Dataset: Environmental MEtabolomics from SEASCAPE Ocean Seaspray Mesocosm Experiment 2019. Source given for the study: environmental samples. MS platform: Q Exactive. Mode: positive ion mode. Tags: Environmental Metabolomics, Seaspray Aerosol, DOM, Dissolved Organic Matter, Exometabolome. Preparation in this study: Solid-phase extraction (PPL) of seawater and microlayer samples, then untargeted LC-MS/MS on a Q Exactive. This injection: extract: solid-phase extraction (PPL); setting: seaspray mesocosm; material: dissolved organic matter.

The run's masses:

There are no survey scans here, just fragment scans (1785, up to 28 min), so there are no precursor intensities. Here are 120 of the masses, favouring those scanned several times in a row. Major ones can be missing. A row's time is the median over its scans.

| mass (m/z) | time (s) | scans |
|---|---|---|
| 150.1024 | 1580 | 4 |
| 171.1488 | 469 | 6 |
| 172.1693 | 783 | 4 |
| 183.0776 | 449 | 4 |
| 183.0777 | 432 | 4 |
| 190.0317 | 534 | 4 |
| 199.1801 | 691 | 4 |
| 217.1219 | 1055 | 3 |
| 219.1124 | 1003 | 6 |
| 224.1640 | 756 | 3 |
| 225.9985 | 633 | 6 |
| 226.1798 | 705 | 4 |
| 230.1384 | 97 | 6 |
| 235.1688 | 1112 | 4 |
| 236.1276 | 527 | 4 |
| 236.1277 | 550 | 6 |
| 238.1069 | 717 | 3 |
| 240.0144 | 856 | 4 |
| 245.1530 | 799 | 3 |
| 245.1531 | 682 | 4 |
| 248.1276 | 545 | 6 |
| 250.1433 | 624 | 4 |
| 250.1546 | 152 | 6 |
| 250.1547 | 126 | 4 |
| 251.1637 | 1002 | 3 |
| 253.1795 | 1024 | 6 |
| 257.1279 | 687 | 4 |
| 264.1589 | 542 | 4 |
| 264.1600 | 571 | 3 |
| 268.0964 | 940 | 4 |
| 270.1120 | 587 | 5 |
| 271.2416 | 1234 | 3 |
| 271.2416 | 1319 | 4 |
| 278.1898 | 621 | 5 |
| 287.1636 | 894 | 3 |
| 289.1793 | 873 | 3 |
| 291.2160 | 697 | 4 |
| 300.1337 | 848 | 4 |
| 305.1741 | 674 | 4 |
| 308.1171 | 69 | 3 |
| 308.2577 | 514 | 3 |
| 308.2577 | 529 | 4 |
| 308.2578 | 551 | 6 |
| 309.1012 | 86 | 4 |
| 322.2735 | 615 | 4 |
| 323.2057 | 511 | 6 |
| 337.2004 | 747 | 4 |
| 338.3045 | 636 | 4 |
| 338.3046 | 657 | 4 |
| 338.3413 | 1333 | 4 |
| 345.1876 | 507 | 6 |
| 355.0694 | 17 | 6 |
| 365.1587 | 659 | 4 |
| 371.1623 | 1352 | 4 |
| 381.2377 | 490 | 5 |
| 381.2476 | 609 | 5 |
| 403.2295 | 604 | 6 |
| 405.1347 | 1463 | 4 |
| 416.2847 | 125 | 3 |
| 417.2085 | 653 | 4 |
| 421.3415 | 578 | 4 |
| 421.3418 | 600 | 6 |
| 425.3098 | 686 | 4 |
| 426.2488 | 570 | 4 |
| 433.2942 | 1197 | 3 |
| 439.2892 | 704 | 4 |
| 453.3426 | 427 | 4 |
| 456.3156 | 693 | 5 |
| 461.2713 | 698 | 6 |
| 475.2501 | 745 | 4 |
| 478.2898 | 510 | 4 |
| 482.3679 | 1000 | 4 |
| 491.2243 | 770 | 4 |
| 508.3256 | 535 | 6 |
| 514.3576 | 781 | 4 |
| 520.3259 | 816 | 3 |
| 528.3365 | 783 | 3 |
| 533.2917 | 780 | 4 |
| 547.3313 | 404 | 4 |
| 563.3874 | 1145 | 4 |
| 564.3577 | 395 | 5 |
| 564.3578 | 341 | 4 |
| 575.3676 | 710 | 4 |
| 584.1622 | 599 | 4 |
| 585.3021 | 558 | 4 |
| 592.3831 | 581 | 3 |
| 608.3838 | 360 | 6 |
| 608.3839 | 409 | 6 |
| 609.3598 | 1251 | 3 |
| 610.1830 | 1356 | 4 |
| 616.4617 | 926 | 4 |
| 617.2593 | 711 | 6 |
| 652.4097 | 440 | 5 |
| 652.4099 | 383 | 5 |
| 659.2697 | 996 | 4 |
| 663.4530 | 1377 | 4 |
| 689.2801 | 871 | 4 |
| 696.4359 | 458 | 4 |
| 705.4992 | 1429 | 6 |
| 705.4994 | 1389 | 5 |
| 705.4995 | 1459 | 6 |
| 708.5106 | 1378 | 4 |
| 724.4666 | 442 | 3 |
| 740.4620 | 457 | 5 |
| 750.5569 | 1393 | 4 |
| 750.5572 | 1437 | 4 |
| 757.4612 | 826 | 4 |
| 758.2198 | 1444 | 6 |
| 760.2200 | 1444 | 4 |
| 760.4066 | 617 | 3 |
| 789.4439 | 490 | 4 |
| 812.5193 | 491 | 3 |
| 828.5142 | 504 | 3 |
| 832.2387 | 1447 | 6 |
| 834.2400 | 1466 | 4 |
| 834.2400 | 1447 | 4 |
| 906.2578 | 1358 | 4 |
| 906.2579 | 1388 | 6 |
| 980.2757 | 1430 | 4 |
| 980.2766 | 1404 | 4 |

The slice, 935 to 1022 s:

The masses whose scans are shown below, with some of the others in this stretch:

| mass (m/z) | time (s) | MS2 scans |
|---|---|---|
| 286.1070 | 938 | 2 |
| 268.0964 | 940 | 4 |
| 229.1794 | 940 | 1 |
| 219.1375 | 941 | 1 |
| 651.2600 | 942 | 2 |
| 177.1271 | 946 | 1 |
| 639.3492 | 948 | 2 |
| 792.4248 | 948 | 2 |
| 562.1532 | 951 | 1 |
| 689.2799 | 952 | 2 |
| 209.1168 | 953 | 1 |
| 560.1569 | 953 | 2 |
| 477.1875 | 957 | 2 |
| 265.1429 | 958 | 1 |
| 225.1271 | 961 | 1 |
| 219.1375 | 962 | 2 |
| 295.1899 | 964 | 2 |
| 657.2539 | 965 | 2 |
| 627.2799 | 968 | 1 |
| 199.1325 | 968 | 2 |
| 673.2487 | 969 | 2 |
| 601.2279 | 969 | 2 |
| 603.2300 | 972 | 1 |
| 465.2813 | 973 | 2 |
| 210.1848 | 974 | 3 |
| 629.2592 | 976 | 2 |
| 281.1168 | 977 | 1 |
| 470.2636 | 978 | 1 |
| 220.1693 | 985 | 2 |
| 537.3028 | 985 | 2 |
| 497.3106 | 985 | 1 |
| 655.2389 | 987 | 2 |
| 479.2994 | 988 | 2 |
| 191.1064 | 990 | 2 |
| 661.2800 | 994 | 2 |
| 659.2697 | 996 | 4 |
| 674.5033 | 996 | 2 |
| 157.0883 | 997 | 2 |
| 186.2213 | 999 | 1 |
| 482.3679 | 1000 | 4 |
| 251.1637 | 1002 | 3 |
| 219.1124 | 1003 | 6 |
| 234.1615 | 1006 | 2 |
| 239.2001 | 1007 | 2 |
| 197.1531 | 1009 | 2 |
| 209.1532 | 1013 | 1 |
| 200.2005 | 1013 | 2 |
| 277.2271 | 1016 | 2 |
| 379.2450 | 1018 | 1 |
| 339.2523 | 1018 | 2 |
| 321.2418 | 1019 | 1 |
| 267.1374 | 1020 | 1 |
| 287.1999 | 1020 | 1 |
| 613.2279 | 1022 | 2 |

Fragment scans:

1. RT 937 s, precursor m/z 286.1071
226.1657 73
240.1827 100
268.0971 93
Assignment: Precursor loses H2O to 268.0971. Best ion formula, uncertain: C16H16NO4+.

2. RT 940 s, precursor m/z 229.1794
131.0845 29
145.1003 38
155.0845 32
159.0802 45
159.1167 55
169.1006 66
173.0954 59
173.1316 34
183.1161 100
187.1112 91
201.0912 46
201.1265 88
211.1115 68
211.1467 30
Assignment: Formula: undetermined. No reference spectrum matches.

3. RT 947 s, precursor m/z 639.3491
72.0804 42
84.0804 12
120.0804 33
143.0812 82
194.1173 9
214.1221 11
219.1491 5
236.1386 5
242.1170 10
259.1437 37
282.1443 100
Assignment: Fragments with one fitting formula: 143.0812 C6H11N2O2+, 120.0804 C8H10N+, 84.0804 C5H10N+, 72.0804 C4H10N+. Often a marker: 120.0804 (phenylalanine immonium); isomers are possible. Ranked ion formulas (unconfirmed): C33H47N6O7+, score 0.19. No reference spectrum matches.

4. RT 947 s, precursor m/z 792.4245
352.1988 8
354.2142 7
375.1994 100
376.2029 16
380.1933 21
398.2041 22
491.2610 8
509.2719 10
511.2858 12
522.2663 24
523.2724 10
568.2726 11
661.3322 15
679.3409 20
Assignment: Fragments: 679.3409 C33H48N6NaO8+, 398.2041 C20H29N3NaO4+, 380.1933 C20H27N3NaO3+, 352.1988 C19H27N3NaO2+. C39H59N7NaO9+; most likely C39H59N7O9 as [M+Na]+. No structure assigned.

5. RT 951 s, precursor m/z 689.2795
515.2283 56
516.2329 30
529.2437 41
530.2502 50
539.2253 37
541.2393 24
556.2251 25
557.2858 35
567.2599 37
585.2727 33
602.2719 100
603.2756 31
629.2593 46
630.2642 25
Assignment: Precursor loses C2H4O2 to 629.2593. Fragments: 629.2593 C34H37N4O8+, 539.2253 C30H35O9+, 529.2437 C30H33N4O5+, 515.2283 C29H31N4O5+. C36H41N4O10+; most likely C36H40N4O10 as [M+H]+. No structure assigned.

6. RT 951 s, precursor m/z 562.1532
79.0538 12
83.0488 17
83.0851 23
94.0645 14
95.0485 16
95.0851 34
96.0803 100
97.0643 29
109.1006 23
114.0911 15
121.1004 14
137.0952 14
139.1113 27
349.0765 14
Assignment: Fragments with one fitting formula: 139.1113 C9H15O+, 97.0643 C6H9O+, 96.0803 C6H10N+, 95.0851 C7H11+, 83.0851 C6H11+. Ranked ion formulas (unconfirmed): C26H28NO13+, score 0.13. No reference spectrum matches.

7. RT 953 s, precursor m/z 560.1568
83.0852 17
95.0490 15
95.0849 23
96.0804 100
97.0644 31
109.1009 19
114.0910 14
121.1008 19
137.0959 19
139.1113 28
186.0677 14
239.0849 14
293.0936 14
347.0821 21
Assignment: Fragments with one fitting formula: 139.1113 C9H15O+, 109.1009 C8H13+, 97.0644 C6H9O+, 96.0804 C6H10N+, 95.0849 C7H11+. Formula: undetermined. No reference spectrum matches.

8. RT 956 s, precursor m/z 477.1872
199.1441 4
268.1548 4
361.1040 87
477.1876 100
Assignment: Formula: undetermined. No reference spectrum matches.

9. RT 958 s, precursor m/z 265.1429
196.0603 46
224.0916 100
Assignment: Composition C15H21O4+; not identified further. A better scan would help confirm this. Much of the strong signal is not assigned to this ion.

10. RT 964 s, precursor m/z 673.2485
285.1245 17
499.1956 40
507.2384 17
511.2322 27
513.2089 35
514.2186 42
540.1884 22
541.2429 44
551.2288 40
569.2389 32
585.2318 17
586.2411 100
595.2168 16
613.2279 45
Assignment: Precursor loses C2H4O2 to 613.2279. Assigned ions: 613.2279 C33H33N4O8+, 586.2411 C34H36NO8+, 585.2318 C32H33N4O7+, 569.2389 C32H33N4O6+. C35H37N4O10+; most likely C35H36N4O10 as [M+H]+. No structure assigned.

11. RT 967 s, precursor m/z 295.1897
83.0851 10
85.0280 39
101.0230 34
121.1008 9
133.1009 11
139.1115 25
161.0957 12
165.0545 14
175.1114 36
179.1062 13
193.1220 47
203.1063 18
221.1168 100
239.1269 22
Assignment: Precursor loses C4H8 to 239.1269. Assigned product ions: 221.1168 C13H17O3+, 193.1220 C12H17O2+, 175.1114 C12H15O+, 139.1115 C9H15O+, 101.0230 C4H5O3+, 85.0280 C4H5O2+. C17H27O4+; most likely C17H26O4 as [M+H]+. No structure assigned.

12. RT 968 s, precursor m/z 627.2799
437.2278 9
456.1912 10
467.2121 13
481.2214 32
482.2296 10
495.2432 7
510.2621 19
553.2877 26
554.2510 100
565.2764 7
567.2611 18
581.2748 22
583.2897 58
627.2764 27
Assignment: Precursor loses CO2 to 583.2897, CH2O2 to 581.2748, C6H10O4 to 481.2214. Peaks explained: 583.2897 C34H39N4O5+, 581.2748 C34H37N4O5+, 510.2621 C33H36NO4+, 456.1912 C27H26N3O4+. C35H39N4O7+; most likely C35H38N4O7 as [M+H]+. No structure assigned.

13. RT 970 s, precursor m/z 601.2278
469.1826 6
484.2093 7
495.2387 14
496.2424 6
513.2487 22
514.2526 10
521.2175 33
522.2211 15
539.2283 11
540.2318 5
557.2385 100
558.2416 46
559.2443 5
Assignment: Precursor loses CO2 to 557.2385. Assigned ions: 557.2385 C31H33N4O6+, 521.2175 C31H29N4O4+, 513.2487 C30H33N4O4+. C32H33N4O8+; most likely C32H32N4O8 as [M+H]+. No structure assigned.

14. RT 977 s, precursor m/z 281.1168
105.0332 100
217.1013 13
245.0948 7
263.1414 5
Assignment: Precursor loses CH2O2 + H2O to 217.1013. Assigned product ions: 245.0948 C18H13O+, 217.1013 C17H13+, 105.0332 C7H5O+. C18H17O3+; most likely C18H16O3 as [M+H]+. No structure assigned.

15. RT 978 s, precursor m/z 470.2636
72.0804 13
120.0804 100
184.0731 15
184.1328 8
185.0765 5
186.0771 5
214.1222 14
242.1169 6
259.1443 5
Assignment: Peaks explained: 214.1222 C14H16NO+, 120.0804 C8H10N+, 72.0804 C4H10N+. Best ion formula, uncertain: C26H36N3O5+.

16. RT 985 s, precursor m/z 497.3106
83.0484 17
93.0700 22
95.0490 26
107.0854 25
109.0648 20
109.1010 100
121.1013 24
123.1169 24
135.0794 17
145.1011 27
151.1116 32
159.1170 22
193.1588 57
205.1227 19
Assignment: C27H45O8+; most likely C27H44O8 as [M+H]+. No structure assigned.

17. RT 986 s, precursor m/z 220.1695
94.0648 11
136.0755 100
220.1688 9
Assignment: Assigned ions: 136.0755 C8H10NO+, 94.0648 C6H8N+. C14H22NO+; most likely C14H21NO as [M+H]+. No structure assigned.

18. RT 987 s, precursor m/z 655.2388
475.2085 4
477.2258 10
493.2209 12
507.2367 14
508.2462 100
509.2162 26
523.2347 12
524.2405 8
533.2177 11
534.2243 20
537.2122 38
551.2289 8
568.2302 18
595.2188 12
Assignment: Precursor loses C2H4O2 to 595.2188. Ranked ion formulas (unconfirmed): C35H35N4O9+, score 0.10. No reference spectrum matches.

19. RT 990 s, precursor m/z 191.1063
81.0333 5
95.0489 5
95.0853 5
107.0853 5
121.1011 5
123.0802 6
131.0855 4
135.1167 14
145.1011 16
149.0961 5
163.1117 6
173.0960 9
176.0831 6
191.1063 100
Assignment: Assigned ions: 173.0960 C12H13O+, 163.1117 C11H15O+, 145.1011 C11H13+, 135.1167 C10H15+. C12H15O2+; most likely C12H14O2 as [M+H]+. No structure assigned.

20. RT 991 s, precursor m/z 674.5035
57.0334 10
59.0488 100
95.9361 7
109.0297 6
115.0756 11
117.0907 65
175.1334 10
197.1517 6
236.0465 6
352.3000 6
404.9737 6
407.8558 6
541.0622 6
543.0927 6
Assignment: Likely PPG (11), CC(O)COC(C)COC(C)COC(C)COC(C)COC(C)COC(C)COC(C)COC(C)COC(C)COC(C)CO (C33H68O12, [M+NH4]+). A better scan would help confirm this.
Structure candidates for C33H68O12 [M+NH4]+, most likely first:
PPG (11), CC(O)COC(C)COC(C)COC(C)COC(C)COC(C)COC(C)COC(C)COC(C)COC(C)COC(C)CO 72%
none of these 28%

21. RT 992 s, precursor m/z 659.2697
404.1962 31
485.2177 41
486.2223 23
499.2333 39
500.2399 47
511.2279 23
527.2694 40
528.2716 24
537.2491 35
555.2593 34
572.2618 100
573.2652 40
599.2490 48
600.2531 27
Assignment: Precursor loses C2H4O2 to 599.2490. Fragment formulas: 599.2490 C33H35N4O7+, 555.2593 C32H35N4O5+, 537.2491 C32H33N4O4+, 499.2333 C29H31N4O4+, 485.2177 C28H29N4O4+, 404.1962 C24H26N3O3+. C35H39N4O9+; most likely C35H38N4O9 as [M+H]+. No structure assigned.

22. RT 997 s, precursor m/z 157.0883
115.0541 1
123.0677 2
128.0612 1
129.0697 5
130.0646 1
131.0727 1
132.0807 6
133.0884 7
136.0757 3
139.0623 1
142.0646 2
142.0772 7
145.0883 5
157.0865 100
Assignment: Fragments with one fitting formula: 142.0646 C10H8N+, 130.0646 C9H8N+, 129.0697 C10H9+, 115.0541 C9H7+. Often a marker: 130.0646 (indole methylene); isomers are possible. Formula: undetermined. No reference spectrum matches.

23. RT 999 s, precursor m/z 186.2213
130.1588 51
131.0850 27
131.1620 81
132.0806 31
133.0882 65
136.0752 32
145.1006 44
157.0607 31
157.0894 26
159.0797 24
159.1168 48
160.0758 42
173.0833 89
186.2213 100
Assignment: Precursor loses C4H8 to 130.1588. Best ion formula, uncertain: C12H28N+. Much of the strong signal is not assigned to this ion.

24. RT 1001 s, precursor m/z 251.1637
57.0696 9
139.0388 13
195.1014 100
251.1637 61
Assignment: Precursor loses C4H8 to 195.1014. Fragments: 195.1014 C11H15O3+, 139.0388 C7H7O3+, 57.0696 C4H9+. Tentatively 3,5-Di-Tert-Butyl-4-Hydroxybenzoic Acid, CC(C)(C)c1cc(C(=O)O)cc(C(C)(C)C)c1O (C15H22O3, [M+H]+).
Structure candidates for C15H22O3 [M+H]+, most likely first:
3,5-Di-Tert-Butyl-4-Hydroxybenzoic Acid, CC(C)(C)c1cc(C(=O)O)cc(C(C)(C)C)c1O 57%
none of these 43%

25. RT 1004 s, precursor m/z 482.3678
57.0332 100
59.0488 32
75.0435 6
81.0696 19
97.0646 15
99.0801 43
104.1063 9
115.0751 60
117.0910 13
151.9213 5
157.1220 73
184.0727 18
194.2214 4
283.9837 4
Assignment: Fragment formulas: 157.1220 C9H17O2+, 115.0751 C6H11O2+, 57.0332 C3H5O+. C24H52NO8+; most likely C24H48O8 as [M+NH4]+. No structure assigned. Class: Organooxygen compounds.
Structure candidates for C24H48O8 [M+NH4]+, most likely first:
C=CCOCC(C)OCC(C)OCC(C)OCC(C)OCC(C)OCC(C)OCC(C)O (in silico) 22%
none of these 78%

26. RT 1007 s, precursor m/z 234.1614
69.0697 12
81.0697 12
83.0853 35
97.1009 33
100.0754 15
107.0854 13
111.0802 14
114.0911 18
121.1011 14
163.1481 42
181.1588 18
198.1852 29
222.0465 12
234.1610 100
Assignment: Precursor loses HCl to 198.1852. Assigned ions: 198.1852 C12H24NO+, 114.0911 C6H12NO+, 111.0802 C7H11O+, 100.0754 C5H10NO+, 97.1009 C7H13+, 83.0853 C6H11+. Best ion formula, uncertain: C12H25ClNO+.

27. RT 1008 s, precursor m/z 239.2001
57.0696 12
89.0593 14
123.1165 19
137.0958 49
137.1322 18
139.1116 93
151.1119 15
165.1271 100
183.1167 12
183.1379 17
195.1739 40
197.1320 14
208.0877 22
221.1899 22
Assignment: Fragments: 165.1271 C11H17O+, 139.1116 C9H15O+. Composition C15H27O2+; not identified further.

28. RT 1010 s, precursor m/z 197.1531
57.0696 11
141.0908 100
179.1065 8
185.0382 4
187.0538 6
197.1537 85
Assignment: Precursor loses C4H8 to 141.0908. C12H21O2+; most likely C12H20O2 as [M+H]+. No structure assigned.

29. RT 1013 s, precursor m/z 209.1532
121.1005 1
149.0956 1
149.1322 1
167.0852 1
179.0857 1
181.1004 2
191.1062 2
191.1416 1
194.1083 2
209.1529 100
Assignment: Precursor loses H2O to 191.1416, C2H4O2 to 149.1322. Fragment formulas: 149.1322 C11H17+, 149.0956 C10H13O+, 121.1005 C9H13+. Best ion formula, uncertain: C13H21O2+.

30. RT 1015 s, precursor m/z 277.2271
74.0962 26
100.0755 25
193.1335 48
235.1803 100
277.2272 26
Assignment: Precursor loses C3H6 to 235.1803. Peaks explained: 235.1803 C14H23N2O+, 193.1335 C11H17N2O+, 100.0755 C5H10NO+, 74.0962 C4H12N+. Tentatively 3-[2,6-di(propan-2-yl)phenyl]-1,1-diethylurea, CCN(CC)C(=O)Nc1c(C(C)C)cccc1C(C)C (C17H28N2O, [M+H]+). Class: Benzene and substituted derivatives.
Structure candidates for C17H28N2O [M+H]+, most likely first:
3-[2,6-di(propan-2-yl)phenyl]-1,1-diethylurea, CCN(CC)C(=O)Nc1c(C(C)C)cccc1C(C)C 66%
none of these 34%

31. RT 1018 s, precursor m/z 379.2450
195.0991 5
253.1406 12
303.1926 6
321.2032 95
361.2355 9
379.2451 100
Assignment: Fragment formulas: 321.2032 C17H30NaO4+, 303.1926 C17H28NaO3+, 253.1406 C12H22NaO4+. C20H36NaO5+; most likely C20H36O5 as [M+Na]+. No structure assigned.

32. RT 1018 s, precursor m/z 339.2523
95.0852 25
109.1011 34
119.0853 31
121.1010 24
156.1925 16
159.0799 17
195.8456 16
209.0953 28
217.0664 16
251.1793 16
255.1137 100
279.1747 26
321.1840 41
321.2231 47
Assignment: Fragments: 251.1793 C19H23+, 159.0799 C11H11O+, 121.1010 C9H13+, 119.0853 C9H11+, 109.1011 C8H13+, 95.0852 C7H11+. Best ion formula, uncertain: C20H35O4+.

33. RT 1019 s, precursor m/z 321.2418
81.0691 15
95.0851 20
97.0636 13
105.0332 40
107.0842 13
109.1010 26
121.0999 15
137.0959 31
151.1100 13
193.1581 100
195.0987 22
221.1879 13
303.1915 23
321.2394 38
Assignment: Fragment formulas: 193.1581 C13H21O+, 137.0959 C9H13O+, 105.0332 C7H5O+. Composition C20H33O3+; not identified further.

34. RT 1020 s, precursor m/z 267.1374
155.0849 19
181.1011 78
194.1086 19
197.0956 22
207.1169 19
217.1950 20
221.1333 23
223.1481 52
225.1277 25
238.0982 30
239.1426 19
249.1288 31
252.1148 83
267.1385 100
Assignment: Peaks explained: 225.1277 C16H17O+, 223.1481 C17H19+, 197.0956 C14H13O+, 181.1011 C14H13+. Composition C18H19O2+; not identified further.

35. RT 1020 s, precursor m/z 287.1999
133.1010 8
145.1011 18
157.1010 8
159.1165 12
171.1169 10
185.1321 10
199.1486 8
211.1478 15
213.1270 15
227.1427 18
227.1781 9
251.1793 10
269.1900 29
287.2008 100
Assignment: Fragment formulas: 269.1900 C19H25O+, 227.1427 C16H19O+, 213.1270 C15H17O+, 145.1011 C11H13+. Composition C19H27O2+; not identified further.
Structure candidates, most likely first:
4-Androstene-3,17-dione, CC12CCC3C(CCC4=CC(=O)CCC43C)C1CCC2=O as [M+H]+ 16%
3beta-Hydroxy-5alpha-androstane-7,17-dione, CC12CCC3C(C(=O)CC4CC(O)CCC43C)C1CCC2=O as [M+H-H2O]+ 5%
CC12CCC3C(CCC45CC4C(=O)CCC35)C1CCC2=O as [M+H]+ 4%
none of these 75%

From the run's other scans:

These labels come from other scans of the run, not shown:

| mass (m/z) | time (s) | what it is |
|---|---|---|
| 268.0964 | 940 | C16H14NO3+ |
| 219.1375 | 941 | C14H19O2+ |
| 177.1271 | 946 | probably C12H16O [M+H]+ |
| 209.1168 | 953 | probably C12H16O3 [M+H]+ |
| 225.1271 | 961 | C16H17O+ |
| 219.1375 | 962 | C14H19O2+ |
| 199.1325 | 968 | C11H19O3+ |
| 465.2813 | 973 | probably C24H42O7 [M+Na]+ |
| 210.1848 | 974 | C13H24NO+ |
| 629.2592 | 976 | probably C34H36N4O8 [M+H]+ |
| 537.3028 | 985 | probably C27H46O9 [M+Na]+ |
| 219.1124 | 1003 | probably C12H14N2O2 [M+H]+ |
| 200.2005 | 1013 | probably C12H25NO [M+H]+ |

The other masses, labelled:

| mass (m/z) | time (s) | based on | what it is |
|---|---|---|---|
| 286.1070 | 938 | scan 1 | tentatively C16H16NO4+ |
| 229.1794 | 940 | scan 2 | unlabelled |
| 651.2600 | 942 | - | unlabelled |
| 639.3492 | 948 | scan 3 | unlabelled |
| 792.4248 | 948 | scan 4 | probably C39H59N7O9 [M+Na]+ |
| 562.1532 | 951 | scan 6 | unlabelled |
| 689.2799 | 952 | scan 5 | probably C36H40N4O10 [M+H]+ |
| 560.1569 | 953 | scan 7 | unlabelled |
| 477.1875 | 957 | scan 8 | unlabelled |
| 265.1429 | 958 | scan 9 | probably C15H21O4+ (the spectrum may be mixed) |
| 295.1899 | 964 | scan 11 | probably C17H26O4 [M+H]+ |
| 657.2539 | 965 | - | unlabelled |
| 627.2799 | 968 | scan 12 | probably C35H38N4O7 [M+H]+ |
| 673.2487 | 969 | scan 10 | probably C35H36N4O10 [M+H]+ |
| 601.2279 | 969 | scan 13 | probably C32H32N4O8 [M+H]+ |
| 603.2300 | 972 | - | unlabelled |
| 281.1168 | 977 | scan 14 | probably C18H16O3 [M+H]+ |
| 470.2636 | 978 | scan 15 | tentatively C26H36N3O5+ |
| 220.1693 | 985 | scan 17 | probably C14H21NO [M+H]+ |
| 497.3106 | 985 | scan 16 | probably C27H44O8 [M+H]+ |
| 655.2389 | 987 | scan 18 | unlabelled |
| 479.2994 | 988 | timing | probably [M+H-H2O]+ of the molecule that gives 497.3106 (C27H44O8) |
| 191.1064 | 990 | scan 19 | probably C12H14O2 [M+H]+ |
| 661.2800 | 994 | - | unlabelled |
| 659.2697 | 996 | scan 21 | probably C35H38N4O9 [M+H]+ |
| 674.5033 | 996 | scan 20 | likely PPG (11), C33H68O12 [M+NH4]+, usually a lab contaminant |
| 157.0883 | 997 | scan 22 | unlabelled |
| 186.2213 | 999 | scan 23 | tentatively C12H28N+ (the spectrum may be mixed) |
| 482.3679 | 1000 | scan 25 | probably C24H48O8 [M+NH4]+ |
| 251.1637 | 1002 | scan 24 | tentatively 3,5-Di-Tert-Butyl-4-Hydroxybenzoic Acid, C15H22O3 [M+H]+, usually a lab contaminant |
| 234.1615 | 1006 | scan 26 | tentatively C12H25ClNO+ |
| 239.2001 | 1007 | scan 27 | C15H27O2+ |
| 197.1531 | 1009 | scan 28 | probably C12H20O2 [M+H]+ |
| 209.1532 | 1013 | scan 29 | tentatively C13H21O2+ |
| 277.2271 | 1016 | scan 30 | tentatively 3-[2,6-di(propan-2-yl)phenyl]-1,1-diethylurea, C17H28N2O [M+H]+ |
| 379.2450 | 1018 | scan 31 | probably C20H36O5 [M+Na]+ |
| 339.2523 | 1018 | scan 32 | tentatively C20H35O4+ |
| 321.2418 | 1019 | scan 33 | C20H33O3+ |
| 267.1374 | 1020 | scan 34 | C18H19O2+ |
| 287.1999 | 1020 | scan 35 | C19H27O2+ |
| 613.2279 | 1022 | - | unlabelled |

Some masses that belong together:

- At 985 s, 2 masses probably come from one molecule, C27H44O8: 497.3106 [M+H]+ and 479.2994 [M+H-H2O]+.